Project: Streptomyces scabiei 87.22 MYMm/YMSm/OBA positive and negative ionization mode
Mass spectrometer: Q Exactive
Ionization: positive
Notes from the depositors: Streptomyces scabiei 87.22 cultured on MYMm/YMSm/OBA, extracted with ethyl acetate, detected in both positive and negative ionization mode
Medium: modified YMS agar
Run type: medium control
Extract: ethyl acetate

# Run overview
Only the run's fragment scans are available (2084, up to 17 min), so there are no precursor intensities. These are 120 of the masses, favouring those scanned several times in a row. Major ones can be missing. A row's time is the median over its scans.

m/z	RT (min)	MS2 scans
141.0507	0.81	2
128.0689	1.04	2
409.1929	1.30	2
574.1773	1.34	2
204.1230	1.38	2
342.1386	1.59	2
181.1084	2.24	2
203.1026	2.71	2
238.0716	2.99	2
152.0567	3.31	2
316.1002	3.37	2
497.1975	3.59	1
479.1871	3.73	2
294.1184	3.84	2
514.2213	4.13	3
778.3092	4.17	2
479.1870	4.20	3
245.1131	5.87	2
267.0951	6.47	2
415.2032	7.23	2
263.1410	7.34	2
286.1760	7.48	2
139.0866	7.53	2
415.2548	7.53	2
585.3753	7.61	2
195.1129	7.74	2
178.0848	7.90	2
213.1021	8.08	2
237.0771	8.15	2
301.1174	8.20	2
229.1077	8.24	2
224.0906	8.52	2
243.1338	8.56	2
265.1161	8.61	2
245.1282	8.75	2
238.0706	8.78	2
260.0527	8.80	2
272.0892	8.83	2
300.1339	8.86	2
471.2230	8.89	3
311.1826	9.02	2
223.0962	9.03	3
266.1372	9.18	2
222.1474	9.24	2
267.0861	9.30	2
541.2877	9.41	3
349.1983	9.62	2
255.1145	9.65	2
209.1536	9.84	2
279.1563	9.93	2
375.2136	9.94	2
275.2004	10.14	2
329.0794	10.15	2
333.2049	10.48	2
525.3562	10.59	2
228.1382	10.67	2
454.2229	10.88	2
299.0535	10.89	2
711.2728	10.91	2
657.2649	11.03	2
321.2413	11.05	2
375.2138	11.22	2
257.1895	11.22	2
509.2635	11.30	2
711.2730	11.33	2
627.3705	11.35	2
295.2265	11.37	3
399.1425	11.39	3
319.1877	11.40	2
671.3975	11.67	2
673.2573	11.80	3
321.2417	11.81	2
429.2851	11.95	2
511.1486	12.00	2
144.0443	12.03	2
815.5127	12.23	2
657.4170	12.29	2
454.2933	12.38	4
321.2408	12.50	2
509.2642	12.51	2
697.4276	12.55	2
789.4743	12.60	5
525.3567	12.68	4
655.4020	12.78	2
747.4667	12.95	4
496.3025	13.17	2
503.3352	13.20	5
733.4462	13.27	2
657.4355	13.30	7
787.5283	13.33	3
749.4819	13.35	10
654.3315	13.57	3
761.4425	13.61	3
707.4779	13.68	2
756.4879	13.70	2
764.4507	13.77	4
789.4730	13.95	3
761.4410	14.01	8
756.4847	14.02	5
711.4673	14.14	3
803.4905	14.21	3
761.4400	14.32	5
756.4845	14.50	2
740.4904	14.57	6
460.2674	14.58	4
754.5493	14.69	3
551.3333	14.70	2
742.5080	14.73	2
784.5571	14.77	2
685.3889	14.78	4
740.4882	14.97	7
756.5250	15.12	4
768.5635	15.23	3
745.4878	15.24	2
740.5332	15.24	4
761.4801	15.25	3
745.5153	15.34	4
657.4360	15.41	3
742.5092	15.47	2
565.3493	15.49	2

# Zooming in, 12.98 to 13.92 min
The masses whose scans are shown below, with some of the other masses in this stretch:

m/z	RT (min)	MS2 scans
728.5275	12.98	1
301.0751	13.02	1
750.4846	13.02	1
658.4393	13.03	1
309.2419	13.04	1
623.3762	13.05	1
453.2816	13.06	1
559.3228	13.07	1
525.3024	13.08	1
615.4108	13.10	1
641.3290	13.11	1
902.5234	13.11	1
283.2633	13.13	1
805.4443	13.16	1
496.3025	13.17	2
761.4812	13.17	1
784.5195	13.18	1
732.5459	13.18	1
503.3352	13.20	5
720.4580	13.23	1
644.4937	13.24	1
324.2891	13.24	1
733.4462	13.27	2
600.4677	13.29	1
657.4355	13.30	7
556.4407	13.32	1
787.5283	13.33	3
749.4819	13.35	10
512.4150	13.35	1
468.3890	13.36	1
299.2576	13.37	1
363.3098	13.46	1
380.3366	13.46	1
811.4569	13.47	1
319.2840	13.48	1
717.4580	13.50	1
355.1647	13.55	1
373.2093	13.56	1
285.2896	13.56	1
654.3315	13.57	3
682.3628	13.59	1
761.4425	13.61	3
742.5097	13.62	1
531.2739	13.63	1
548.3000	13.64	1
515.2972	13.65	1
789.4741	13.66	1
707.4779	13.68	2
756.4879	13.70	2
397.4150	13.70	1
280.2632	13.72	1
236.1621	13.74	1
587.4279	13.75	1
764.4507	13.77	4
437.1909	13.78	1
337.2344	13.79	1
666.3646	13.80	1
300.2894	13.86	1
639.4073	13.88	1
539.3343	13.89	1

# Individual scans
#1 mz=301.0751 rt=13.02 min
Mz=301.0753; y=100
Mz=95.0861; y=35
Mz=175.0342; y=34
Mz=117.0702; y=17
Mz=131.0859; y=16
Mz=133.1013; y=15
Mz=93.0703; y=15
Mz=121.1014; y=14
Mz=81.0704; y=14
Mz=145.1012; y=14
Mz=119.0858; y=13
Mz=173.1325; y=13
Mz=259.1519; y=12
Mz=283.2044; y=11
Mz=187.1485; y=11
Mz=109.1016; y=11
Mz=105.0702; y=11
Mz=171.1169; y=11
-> Low-mass fragments fit 133.1013 C10H13+, 131.0859 C10H11+, 117.0702 C9H9+, 95.0861 C7H11+, 93.0703 C7H9+. Formula: undetermined. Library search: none.

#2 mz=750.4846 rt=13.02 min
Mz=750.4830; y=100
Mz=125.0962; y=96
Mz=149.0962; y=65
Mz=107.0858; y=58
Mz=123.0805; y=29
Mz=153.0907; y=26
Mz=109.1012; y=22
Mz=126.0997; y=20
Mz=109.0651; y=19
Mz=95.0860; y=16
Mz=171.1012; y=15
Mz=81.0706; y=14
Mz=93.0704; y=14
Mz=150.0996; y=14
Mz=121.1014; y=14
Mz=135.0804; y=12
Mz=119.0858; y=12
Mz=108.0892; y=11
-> Low-mass fragments fit 149.0962 C10H13O+, 125.0962 C8H13O+, 123.0805 C8H11O+, 109.1012 C8H13+, 107.0858 C8H11+. Formula: undetermined. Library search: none.

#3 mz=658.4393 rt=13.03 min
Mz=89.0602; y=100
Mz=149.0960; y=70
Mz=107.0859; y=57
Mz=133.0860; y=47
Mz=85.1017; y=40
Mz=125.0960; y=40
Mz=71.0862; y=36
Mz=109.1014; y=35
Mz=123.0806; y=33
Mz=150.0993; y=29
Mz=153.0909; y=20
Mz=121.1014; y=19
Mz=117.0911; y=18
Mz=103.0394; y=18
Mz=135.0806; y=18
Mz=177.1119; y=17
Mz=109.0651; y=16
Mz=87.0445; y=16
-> Low-mass fragments fit 149.0960 C10H13O+, 133.0860 C6H13O3+, 107.0859 C8H11+, 89.0602 C4H9O2+, 85.1017 C6H13+. Often a marker: 133.0860 (polyethylene glycol unit), 89.0602 (polyethylene glycol unit); isomers are possible. Formula: undetermined. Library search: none.

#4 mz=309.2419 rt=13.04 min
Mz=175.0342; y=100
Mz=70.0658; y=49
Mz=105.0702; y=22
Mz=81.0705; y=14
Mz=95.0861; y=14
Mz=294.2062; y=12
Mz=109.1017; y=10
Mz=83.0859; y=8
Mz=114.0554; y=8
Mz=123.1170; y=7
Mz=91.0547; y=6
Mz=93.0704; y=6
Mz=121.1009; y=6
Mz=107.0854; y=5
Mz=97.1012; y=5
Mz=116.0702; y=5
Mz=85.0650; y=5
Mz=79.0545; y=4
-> Low-mass fragments fit 109.1017 C8H13+, 105.0702 C8H9+, 95.0861 C7H11+, 83.0859 C6H11+, 81.0705 C6H9+. Formula: undetermined. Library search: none.

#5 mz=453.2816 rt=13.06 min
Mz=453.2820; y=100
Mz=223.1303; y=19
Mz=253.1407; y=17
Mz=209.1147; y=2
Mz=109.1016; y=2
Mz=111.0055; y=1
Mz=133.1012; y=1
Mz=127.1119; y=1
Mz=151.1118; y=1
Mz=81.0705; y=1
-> Fragments: 253.1407 C12H22NaO4+, 223.1303 C11H20NaO3+, 209.1147 C10H18NaO3+, 109.1016 C8H13+. Ion C23H42NaO7+, likely [M+Na]+ of C23H42O7; structure open.

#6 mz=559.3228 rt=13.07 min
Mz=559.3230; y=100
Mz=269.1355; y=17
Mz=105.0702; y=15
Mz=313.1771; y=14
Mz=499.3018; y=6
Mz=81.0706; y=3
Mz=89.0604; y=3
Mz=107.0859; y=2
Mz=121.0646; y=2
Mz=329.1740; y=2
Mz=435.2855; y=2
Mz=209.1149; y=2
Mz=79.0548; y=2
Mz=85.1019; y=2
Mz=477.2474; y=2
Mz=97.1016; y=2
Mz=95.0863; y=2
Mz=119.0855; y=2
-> Precursor loses C2H4O2 to 499.3018. Low-mass fragments fit 121.0646 C8H9O+, 107.0859 C8H11+, 105.0702 C8H9+, 97.1016 C7H13+, 79.0548 C6H7+. Formula: undetermined. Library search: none.

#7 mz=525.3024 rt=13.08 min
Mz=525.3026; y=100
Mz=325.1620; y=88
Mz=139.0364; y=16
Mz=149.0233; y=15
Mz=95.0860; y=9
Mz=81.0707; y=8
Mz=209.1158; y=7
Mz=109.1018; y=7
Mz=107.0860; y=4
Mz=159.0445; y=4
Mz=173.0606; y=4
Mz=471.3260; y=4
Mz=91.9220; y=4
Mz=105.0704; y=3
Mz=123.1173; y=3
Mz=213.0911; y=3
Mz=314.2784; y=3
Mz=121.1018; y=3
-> Low-mass fragments fit 109.1018 C8H13+, 95.0860 C7H11+. Tentative formulas, best first: C26H46NaO9+ 0.10. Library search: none.

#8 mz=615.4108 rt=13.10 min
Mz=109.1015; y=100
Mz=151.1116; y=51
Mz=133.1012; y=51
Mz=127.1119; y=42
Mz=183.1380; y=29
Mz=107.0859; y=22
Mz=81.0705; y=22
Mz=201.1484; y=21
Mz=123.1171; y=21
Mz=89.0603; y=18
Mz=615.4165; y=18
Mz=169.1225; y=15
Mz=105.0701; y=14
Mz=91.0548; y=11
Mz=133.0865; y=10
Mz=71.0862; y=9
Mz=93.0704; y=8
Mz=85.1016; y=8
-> Tentative formulas, best first: C33H59O10+ 0.65. If right, neutral C33H58O10, [M+H]+. If C33H59O10+: assigned ions: 183.1380 C11H19O2+, 151.1116 C10H15O+, 133.1012 C10H13+, 127.1119 C8H15O+, 109.1015 C8H13+, 107.0859 C8H11+. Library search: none.

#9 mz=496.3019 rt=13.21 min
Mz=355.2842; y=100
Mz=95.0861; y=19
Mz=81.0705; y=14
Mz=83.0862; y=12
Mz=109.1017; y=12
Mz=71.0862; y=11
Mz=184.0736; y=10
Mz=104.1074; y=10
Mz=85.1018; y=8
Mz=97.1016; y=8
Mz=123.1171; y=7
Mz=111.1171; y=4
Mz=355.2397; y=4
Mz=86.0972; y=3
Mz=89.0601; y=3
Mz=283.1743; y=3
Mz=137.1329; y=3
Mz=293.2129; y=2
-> The ion is C23H47NO8P+. Class: Glycerophospholipids.

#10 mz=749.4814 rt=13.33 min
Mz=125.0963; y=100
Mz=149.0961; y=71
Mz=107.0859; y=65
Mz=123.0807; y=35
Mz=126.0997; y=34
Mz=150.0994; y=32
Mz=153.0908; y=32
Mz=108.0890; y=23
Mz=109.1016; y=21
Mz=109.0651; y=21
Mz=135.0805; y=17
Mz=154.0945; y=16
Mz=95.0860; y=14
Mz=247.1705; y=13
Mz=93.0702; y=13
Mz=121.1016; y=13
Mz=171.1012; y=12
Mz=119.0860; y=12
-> Fragments: 149.0961 C10H13O+, 125.0963 C8H13O+, 107.0859 C8H11+. The ion is C42H69O11+.

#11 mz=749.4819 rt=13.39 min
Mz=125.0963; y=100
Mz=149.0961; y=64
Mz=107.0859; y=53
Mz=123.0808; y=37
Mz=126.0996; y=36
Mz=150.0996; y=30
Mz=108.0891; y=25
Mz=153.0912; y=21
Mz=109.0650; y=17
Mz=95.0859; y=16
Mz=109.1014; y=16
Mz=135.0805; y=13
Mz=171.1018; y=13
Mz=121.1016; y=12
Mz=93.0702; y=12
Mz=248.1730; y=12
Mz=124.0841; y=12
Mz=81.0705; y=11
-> Fragment formulas: 149.0961 C10H13O+, 125.0963 C8H13O+. The ion is C42H69O11+.

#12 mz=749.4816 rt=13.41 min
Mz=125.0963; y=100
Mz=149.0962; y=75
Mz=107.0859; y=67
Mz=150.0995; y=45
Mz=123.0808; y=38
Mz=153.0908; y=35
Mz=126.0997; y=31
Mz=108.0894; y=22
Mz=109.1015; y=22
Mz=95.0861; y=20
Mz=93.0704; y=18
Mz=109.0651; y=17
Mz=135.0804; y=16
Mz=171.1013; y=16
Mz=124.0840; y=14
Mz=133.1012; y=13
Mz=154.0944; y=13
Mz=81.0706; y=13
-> The ion is C42H69O11+.

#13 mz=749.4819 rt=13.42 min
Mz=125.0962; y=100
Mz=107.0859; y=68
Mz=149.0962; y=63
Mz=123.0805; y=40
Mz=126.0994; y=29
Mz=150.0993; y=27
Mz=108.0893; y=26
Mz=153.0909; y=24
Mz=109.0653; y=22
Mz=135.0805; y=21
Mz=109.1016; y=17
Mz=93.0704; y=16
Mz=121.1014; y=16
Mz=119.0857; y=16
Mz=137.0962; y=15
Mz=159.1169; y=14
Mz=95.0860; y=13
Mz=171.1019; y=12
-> Assigned product ions: 125.0962 C8H13O+, 107.0859 C8H11+. The ion is C42H69O11+.

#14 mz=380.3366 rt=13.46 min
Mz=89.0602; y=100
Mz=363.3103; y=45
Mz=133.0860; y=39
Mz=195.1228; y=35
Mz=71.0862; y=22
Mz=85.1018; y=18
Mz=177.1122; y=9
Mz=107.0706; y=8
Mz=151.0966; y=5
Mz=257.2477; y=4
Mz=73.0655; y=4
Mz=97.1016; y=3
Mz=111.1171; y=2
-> Precursor loses NH3 to 363.3103. Peaks explained: 363.3103 C20H43O5+, 195.1228 C8H19O5+, 151.0966 C6H15O4+, 107.0706 C4H11O3+, 85.1018 C6H13+, 71.0862 C5H11+. [M+NH4]+ of C20H42O5; probably 3,6,9,12-Tetraoxatetracosan-1-ol, CCCCCCCCCCCCOCCOCCOCCOCCO or a near isomer. Class: Organooxygen compounds.

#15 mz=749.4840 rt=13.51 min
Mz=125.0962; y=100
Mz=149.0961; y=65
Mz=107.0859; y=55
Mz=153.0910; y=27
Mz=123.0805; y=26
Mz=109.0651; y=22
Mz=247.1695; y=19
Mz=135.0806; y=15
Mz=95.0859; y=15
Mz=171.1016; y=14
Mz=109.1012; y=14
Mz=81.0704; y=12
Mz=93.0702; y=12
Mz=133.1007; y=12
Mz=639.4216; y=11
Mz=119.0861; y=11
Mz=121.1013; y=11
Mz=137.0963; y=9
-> Fragments: 153.0910 C9H13O2+, 149.0961 C10H13O+, 125.0962 C8H13O+, 123.0805 C8H11O+, 109.0651 C7H9O+, 107.0859 C8H11+. The ion is C42H69O11+.

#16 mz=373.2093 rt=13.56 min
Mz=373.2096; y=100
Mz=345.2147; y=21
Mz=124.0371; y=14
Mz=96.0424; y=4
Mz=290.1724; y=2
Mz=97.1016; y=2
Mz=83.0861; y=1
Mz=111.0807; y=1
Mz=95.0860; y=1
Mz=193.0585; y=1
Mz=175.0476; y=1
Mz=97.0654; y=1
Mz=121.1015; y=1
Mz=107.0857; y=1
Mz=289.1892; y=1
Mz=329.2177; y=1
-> Precursor loses CO to 345.2147. Fragment formulas: 345.2147 C18H30N2NaO3+, 290.1724 C15H25NNaO3+, 124.0371 C4H7NNaO2+, 97.1016 C7H13+, 96.0424 C3H7NNaO+, 83.0861 C6H11+. Ion formula probably C19H30N2NaO4+.

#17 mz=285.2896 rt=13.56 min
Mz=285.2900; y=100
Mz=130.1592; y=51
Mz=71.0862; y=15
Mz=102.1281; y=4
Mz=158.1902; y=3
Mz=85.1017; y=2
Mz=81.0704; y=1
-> Fragment formulas: 158.1902 C10H24N+, 130.1592 C8H20N+, 102.1281 C6H16N+, 71.0862 C5H11+. Ion C17H37N2O+, likely [M+H]+ of C17H36N2O; structure open. Class: Organic carbonic acids and derivatives.

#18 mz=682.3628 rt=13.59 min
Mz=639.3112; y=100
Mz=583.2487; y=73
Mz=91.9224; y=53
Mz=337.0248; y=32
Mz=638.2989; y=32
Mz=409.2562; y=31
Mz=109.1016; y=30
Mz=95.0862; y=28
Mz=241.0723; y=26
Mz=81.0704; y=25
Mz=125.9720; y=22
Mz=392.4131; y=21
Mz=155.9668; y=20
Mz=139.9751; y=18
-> Low-mass fragments fit 109.1016 C8H13+, 95.0862 C7H11+, 81.0704 C6H9+. Formula: undetermined. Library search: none.

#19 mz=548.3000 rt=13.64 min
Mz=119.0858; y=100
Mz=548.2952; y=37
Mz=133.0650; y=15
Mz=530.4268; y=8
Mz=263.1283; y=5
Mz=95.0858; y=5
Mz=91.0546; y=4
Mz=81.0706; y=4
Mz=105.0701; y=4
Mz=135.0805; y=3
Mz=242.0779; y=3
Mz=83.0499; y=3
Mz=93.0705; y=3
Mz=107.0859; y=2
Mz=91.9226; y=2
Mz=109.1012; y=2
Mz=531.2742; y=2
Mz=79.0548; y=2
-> Tentative formulas, best first: C33H42NO6+ 0.68. If C33H42NO6+: assigned ions: 263.1283 C15H19O4+, 133.0650 C9H9O+, 119.0858 C9H11+, 95.0858 C7H11+. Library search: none.

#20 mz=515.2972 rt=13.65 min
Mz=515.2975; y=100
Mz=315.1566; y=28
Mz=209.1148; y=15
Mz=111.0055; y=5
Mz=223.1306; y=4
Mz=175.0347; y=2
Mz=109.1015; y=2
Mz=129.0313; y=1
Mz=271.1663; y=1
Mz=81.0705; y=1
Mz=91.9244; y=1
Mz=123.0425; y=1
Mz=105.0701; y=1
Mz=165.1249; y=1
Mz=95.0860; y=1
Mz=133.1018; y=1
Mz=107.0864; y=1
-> Fragment formulas: 315.1566 C17H24NaO4+, 223.1306 C11H20NaO3+, 209.1148 C10H18NaO3+, 129.0313 C7H6NaO+, 111.0055 C3H4NaO3+, 109.1015 C8H13+. Ion formula probably C28H44NaO7+.

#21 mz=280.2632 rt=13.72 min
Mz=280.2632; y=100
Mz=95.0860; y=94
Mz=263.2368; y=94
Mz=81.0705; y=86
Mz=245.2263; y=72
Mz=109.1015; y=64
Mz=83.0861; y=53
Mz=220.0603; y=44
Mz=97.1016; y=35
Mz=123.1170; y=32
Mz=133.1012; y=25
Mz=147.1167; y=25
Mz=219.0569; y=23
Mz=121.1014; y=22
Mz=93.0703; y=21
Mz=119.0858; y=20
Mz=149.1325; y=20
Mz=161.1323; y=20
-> Precursor loses NH3 to 263.2368, H2O + NH3 to 245.2263. Fragments: 263.2368 C18H31O+, 245.2263 C18H29+, 109.1015 C8H13+, 95.0860 C7H11+, 83.0861 C6H11+, 81.0705 C6H9+. Tentatively the lipid FA 18:2 amide (C18H33NO, [M+H]+).

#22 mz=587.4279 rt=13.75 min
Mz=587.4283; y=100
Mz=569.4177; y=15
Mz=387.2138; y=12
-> Precursor loses H2O to 569.4177. Peaks explained: 569.4177 C34H58NaO5+, 387.2138 C21H32NaO5+. Ion formula probably C34H60NaO6+.

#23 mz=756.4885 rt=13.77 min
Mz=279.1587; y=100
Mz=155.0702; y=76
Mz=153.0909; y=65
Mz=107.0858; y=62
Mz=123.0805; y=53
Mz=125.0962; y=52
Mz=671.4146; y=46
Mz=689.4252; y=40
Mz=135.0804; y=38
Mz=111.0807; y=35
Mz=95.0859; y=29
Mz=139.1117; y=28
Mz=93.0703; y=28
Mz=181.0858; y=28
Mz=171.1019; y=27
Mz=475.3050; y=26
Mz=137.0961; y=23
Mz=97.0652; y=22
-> Assigned ions: 279.1587 C16H23O4+, 155.0702 C8H11O3+, 153.0909 C9H13O2+. Ion C40H70NO12+, likely [M+NH4]+ of C40H66O12; structure open.

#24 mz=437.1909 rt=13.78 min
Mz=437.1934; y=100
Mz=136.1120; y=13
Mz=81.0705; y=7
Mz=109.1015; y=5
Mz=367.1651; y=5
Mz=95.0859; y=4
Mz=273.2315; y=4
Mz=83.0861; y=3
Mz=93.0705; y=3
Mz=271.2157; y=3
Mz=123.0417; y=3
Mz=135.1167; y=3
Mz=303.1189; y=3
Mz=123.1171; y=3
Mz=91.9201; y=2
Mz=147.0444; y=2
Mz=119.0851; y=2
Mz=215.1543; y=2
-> Low-mass fragments fit 136.1120 C9H14N+, 109.1015 C8H13+, 95.0859 C7H11+, 83.0861 C6H11+, 81.0705 C6H9+. Formula: undetermined. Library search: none.

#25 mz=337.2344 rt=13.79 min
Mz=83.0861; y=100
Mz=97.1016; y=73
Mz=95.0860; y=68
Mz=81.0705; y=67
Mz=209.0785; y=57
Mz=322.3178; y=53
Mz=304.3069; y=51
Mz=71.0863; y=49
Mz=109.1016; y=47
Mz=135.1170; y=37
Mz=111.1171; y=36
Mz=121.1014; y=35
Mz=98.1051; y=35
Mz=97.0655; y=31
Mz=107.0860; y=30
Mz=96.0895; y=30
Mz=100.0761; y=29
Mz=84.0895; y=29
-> Low-mass fragments fit 135.1170 C10H15+, 109.1016 C8H13+, 97.1016 C7H13+, 95.0860 C7H11+, 83.0861 C6H11+. Formula: undetermined. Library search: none.

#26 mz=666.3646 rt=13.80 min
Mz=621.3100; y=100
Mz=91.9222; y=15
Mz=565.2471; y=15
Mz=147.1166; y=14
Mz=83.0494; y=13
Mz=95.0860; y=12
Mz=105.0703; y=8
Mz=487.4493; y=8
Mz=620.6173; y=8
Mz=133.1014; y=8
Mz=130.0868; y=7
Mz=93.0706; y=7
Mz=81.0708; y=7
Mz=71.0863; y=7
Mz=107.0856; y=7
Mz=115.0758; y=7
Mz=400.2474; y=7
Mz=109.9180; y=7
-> Low-mass fragments fit 147.1166 C11H15+, 133.1014 C10H13+, 105.0703 C8H9+, 95.0860 C7H11+, 83.0494 C5H7O+. Formula: undetermined. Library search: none.

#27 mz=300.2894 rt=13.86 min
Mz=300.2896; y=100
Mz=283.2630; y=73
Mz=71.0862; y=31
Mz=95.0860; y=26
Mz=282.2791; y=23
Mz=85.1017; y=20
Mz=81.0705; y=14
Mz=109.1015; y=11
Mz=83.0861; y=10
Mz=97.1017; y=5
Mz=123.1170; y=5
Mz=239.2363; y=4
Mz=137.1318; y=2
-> Precursor loses NH3 to 283.2630, H2O to 282.2791. Assigned product ions: 283.2630 C18H35O2+, 282.2791 C18H36NO+, 95.0860 C7H11+, 85.1017 C6H13+, 81.0705 C6H9+, 71.0862 C5H11+. [M+H]+ of C18H37NO2; probably Palmitoylethanolamide, CCCCCCCCCCCCCCCC(=O)NCCO or a near isomer. Class: Organonitrogen compounds.

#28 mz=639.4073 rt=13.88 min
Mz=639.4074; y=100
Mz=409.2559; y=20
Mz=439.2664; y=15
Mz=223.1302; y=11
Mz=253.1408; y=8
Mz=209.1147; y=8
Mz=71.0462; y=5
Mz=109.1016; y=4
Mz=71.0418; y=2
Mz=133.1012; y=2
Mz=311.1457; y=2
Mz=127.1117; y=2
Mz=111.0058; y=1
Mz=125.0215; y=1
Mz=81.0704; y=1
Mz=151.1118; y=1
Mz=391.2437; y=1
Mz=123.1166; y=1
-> Low-mass fragments fit 133.1012 C10H13+, 127.1117 C8H15O+, 109.1016 C8H13+, 81.0704 C6H9+. Tentative formulas, best first: C33H60NaO10+ 0.22. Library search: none.

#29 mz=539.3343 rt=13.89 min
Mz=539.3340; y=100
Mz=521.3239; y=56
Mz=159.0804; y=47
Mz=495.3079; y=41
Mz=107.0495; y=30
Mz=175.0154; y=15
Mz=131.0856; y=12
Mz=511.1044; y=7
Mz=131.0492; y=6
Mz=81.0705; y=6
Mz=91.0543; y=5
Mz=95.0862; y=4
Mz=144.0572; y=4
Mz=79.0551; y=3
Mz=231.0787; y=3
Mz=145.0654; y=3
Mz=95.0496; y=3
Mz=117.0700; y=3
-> Precursor loses H2O to 521.3239. Assigned product ions: 521.3239 C31H46NaO5+, 495.3079 C29H44NaO5+, 159.0804 C11H11O+, 107.0495 C7H7O+. Ion C31H48NaO6+, likely [M+Na]+ of C31H48O6; structure open.

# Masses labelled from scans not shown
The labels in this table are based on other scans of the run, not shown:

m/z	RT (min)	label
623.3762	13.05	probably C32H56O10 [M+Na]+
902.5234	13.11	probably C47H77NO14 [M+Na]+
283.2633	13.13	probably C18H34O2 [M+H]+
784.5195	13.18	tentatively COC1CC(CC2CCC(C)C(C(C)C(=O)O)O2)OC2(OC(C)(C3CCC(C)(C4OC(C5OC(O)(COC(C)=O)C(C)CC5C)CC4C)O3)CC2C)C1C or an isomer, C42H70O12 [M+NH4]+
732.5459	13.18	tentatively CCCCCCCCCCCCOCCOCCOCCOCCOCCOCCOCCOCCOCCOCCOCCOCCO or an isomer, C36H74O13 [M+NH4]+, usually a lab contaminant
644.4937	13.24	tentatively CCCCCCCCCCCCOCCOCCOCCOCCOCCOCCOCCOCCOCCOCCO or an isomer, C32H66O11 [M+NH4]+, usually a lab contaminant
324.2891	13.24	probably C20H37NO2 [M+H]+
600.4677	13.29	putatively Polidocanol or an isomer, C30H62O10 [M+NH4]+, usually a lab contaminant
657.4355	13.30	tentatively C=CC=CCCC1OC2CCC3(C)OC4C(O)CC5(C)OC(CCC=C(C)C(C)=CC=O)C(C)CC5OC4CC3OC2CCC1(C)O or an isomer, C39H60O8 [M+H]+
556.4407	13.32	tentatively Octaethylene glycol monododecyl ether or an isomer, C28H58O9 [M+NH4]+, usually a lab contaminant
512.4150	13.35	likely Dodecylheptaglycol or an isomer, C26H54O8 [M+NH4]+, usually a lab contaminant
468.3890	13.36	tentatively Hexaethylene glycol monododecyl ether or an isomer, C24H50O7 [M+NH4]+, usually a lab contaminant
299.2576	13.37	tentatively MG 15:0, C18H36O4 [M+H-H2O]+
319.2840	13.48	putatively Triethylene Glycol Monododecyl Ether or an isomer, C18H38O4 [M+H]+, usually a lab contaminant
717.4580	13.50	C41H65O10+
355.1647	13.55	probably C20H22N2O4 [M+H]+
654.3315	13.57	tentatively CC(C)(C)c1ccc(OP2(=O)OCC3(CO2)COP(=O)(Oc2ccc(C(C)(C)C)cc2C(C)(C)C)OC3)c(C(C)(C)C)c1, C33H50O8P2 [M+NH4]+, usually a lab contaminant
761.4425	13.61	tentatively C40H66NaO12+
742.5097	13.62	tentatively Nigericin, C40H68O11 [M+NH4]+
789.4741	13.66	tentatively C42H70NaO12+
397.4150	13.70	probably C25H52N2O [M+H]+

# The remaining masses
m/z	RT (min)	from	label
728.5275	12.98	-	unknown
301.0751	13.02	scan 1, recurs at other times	unknown (perhaps background, or a peak's tail)
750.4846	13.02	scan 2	unknown
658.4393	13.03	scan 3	unknown
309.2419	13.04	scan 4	unknown
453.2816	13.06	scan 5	probably C23H42O7 [M+Na]+
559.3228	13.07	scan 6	unknown
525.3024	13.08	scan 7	unknown
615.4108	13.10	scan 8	unknown
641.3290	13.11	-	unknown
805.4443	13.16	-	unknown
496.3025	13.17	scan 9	C23H47NO8P+
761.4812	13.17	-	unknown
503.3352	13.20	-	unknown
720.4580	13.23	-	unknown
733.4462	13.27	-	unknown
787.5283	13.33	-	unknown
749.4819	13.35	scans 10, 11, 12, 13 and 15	C42H69O11+
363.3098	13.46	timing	probably [M+H]+ of the molecule that gives 380.3366 (likely 3,6,9,12-Tetraoxatetracosan-1-ol or an isomer), usually a lab contaminant
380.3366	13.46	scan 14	likely 3,6,9,12-Tetraoxatetracosan-1-ol or an isomer, C20H42O5 [M+NH4]+, usually a lab contaminant
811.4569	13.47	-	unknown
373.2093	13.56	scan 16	tentatively C19H30N2NaO4+
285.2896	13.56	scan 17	probably C17H36N2O [M+H]+
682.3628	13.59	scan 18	unknown
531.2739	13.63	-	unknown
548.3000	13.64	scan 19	unknown
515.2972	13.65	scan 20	tentatively C28H44NaO7+
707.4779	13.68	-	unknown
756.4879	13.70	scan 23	probably C40H66O12 [M+NH4]+
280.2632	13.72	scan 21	tentatively FA 18:2 amide, C18H33NO [M+H]+
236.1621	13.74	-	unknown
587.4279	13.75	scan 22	tentatively C34H60NaO6+
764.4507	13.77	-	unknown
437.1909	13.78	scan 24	unknown
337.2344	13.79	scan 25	unknown
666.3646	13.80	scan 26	unknown
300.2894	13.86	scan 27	likely Palmitoylethanolamide or an isomer, C18H37NO2 [M+H]+
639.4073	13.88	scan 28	unknown
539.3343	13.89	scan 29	probably C31H48O6 [M+Na]+

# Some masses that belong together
- At 13.46 min, 2 masses probably come from one molecule, likely 3,6,9,12-Tetraoxatetracosan-1-ol or an isomer (C20H42O5), usually a lab contaminant: 380.3366 [M+NH4]+ and 363.3098 [M+H]+.